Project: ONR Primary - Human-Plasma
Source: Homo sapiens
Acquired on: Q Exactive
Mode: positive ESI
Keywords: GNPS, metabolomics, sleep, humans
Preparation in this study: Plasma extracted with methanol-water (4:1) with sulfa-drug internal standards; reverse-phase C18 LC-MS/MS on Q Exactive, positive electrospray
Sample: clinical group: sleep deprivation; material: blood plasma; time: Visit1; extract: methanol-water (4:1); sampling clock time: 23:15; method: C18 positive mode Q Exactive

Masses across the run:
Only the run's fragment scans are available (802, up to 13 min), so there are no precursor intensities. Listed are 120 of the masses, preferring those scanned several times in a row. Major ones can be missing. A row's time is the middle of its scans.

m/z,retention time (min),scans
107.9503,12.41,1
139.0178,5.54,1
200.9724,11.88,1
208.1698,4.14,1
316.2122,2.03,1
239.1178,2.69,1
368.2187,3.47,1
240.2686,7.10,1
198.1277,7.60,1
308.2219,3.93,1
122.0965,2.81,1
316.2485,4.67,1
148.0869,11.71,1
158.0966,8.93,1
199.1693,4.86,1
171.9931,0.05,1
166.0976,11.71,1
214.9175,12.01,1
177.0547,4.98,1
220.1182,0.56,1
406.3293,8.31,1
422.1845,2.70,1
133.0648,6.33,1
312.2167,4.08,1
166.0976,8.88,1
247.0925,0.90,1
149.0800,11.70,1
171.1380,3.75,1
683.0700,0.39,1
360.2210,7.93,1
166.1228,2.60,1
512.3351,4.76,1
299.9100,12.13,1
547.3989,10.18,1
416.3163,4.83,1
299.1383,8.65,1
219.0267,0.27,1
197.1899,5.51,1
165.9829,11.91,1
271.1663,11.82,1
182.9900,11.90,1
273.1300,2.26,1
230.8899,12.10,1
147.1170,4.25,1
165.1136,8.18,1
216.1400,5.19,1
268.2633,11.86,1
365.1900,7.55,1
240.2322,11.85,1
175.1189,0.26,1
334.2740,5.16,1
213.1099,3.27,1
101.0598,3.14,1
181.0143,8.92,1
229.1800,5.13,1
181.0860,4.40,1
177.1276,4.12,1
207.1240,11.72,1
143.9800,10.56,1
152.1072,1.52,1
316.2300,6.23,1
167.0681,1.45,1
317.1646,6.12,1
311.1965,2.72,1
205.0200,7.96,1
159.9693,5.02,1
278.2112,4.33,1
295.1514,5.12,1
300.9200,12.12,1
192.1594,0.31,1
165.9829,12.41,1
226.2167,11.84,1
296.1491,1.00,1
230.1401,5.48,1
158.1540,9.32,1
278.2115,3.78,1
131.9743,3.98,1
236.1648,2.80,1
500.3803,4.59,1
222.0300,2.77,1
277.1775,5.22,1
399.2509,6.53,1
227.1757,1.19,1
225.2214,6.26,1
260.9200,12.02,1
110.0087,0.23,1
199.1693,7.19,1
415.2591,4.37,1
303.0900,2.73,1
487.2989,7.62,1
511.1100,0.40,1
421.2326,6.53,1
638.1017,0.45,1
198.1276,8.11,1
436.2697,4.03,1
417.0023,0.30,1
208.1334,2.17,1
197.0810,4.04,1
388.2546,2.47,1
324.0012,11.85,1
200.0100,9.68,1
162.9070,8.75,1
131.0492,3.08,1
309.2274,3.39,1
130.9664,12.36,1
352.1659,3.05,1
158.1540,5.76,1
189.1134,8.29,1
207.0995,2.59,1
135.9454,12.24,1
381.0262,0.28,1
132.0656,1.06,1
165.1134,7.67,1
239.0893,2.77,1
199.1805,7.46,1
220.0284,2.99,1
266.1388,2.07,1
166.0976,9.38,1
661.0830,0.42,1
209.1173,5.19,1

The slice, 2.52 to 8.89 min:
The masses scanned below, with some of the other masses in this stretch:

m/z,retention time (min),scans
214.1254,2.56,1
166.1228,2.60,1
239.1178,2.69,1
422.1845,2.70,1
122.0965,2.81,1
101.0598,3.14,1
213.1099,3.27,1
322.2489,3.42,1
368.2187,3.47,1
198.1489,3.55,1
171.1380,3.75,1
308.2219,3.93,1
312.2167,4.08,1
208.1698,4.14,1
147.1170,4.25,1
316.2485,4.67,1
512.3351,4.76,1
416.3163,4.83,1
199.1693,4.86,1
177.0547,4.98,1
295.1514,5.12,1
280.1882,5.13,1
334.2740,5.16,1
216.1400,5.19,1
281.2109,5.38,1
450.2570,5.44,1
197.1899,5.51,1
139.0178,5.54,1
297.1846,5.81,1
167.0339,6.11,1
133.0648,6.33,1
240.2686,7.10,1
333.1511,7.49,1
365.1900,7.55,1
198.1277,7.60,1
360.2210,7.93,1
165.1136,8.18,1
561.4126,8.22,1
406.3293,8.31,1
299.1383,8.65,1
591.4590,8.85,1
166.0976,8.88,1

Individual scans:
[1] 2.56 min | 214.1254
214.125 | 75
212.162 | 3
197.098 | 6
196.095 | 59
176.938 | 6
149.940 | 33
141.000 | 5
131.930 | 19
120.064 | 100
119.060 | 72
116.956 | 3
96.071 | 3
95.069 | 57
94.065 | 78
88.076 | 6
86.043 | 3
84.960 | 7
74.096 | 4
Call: By mass alone: 94.065 C6H8N+, 88.076 C4H10NO+.

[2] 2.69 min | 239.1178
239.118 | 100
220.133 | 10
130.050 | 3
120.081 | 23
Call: C15H15N2O+; most likely C15H14N2O as [M+H]+. No structure assigned. (p = 0.89).
Peak assignments: 120.081 C8H10N+ (C7H5NO lost) | 239.118 C15H15N2O+ precursor

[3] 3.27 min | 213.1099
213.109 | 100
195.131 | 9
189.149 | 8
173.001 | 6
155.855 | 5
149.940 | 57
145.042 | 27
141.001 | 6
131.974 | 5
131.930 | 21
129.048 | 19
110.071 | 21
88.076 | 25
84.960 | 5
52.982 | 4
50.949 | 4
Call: Reads as inorganic or metal-containing ion. A better scan would help confirm this. (p = 0.78)

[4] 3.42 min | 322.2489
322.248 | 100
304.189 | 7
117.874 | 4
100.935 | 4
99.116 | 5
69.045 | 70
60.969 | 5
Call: Best ion formula, uncertain: C18H32N3O2+. (p = 0.69).
Peak assignments: 69.045 C3H5N2+ | 99.116 C7H15+ | 322.248 C18H32N3O2+ precursor

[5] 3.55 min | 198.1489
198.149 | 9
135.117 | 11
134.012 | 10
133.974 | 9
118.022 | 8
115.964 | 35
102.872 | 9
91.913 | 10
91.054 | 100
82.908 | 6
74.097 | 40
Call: Ion formula C11H20NO2+; adduct and structure open. A better scan would help confirm this. (p = 0.94).
Peak assignments: 74.097 C4H12N+ (C7H8O2 lost) | 91.054 C7H7+ | 135.117 C10H15+ (CH5NO2 lost) | 198.149 C11H20NO2+ precursor

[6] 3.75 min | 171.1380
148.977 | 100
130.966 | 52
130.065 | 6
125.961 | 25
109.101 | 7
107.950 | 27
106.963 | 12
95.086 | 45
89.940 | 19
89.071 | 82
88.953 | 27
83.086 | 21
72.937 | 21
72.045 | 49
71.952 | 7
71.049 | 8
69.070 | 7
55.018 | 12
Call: Ion formula C10H19O2+; adduct and structure open. A better scan would help confirm this. Some main peaks are unassigned, so the spectrum may be mixed.

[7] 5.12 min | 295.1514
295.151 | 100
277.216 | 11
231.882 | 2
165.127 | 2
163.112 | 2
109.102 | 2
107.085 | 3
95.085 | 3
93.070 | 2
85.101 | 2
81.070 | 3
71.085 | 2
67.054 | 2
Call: By mass alone: 109.102 C8H13+, 107.085 C8H11+, 95.085 C7H11+, 93.070 C7H9+, 85.101 C6H13+, 81.070 C6H9+, 71.085 C5H11+, 67.054 C5H7+.

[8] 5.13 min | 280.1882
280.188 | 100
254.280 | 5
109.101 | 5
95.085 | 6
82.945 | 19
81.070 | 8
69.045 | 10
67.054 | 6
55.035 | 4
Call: Ion formula C14H27NNaO3+; adduct and structure open. This ion alone may not settle the call.

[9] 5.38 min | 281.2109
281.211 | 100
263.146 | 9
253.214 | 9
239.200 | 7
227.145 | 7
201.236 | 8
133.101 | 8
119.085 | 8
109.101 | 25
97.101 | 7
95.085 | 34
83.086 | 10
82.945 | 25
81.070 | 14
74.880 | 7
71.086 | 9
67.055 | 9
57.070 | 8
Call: Best ion formula, uncertain: C17H29O3+. (p = 0.84).
Peak assignments: 57.070 C4H9+ | 67.055 C5H7+ | 71.086 C5H11+ | 81.070 C6H9+ | 83.086 C6H11+ (C11H18O3 lost) | 95.085 C7H11+ (C10H18O3 lost) | 97.101 C7H13+ (C10H16O3 lost) | 109.101 C8H13+ (C9H16O3 lost) | 119.085 C9H11+ (C8H18O3 lost) | 133.101 C10H13+ (C7H16O3 lost) | 239.200 C15H27O2+ (C2H2O lost) | 281.211 C17H29O3+ precursor
Chance of each structure for C17H28O3 [M+H]+: CCC1(CCC2C(C)=CCCC2(C)C)OC1C(=O)OC (13%) | Streptoone B, CC(=O)C(C)CC(C)C=CCCC=C(C)CCC(=O)O (4%) | not listed (83%)

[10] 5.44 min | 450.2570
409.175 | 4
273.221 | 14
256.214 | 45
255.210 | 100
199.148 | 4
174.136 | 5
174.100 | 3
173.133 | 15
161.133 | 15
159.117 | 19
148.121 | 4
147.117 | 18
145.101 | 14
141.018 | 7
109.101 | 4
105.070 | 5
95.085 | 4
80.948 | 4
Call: Best ion formula, uncertain: C25H37O7+. What was isolated is the M+1 isotope of that ion. (p = 0.81)

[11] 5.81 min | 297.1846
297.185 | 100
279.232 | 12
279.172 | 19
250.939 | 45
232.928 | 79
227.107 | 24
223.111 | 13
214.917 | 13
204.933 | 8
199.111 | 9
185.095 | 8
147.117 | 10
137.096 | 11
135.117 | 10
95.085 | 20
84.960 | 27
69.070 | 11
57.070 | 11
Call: Best ion formula, uncertain: C20H25O2+. A better scan would help confirm this.

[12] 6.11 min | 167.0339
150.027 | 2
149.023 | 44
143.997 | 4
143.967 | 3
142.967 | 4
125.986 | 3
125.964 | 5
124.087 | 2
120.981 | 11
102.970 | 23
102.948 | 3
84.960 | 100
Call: C8H7O4+; most likely C8H6O4 as [M+H]+. No structure assigned. Some main peaks are unassigned, so the spectrum may be mixed.

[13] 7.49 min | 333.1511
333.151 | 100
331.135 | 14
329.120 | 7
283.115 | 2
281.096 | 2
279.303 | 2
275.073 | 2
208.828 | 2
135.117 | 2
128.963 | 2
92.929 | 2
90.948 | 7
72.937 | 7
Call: Probably not a sample metabolite as such: iron adduct ion, FeC18H29O2+. (p = 0.58)

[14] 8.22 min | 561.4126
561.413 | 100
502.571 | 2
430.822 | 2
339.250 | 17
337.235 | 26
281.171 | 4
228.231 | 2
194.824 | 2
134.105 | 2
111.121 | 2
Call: Best ion formula, uncertain: C32H58NaO6+. A better scan would help confirm this. (p = 0.74).
Peak assignments: 337.235 C18H34NaO4+ | 339.250 C18H36NaO4+ | 561.413 C32H58NaO6+ precursor

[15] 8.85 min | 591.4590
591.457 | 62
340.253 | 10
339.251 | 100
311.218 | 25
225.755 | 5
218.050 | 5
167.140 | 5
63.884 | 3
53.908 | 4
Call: Best ion formula, uncertain: C34H64NaO6+. (p = 0.61).
Peak assignments: 167.140 C9H20NaO+ | 311.218 C16H32NaO4+ | 339.251 C18H36NaO4+ | 591.457 C34H64NaO6+ precursor

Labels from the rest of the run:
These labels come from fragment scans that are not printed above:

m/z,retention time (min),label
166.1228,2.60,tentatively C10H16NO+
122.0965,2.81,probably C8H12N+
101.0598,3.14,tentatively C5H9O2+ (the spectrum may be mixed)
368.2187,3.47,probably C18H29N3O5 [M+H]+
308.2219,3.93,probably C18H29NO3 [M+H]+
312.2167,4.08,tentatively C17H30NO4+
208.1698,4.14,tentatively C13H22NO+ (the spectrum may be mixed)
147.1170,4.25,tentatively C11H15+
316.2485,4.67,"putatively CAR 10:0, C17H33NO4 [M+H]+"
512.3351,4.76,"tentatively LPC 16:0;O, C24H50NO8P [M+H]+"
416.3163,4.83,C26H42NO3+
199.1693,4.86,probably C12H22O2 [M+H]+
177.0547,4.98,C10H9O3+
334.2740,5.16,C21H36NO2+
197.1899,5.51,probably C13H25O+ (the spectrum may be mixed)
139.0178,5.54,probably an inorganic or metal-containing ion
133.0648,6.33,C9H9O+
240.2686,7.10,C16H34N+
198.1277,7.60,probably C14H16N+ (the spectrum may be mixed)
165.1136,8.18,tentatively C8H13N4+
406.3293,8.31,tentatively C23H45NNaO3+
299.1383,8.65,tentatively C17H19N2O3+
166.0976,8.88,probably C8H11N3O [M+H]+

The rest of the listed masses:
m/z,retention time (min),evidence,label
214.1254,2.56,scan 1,unknown
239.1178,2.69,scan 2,probably C15H14N2O [M+H]+
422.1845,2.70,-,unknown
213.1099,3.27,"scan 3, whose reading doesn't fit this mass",unknown
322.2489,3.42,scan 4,tentatively C18H32N3O2+
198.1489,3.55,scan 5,probably C11H20NO2+
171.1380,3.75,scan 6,probably C10H19O2+ (the spectrum may be mixed)
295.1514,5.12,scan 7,unknown
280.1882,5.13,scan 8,probably C14H27NNaO3+
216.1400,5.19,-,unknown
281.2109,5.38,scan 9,tentatively C17H29O3+
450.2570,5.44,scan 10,perhaps an isotope peak of C25H37O7+
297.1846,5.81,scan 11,tentatively C20H25O2+
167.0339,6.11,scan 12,probably C8H6O4 [M+H]+ (the spectrum may be mixed)
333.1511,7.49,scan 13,probably an iron adduct ion
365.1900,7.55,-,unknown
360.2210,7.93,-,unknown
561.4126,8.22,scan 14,tentatively C32H58NaO6+
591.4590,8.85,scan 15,tentatively C34H64NaO6+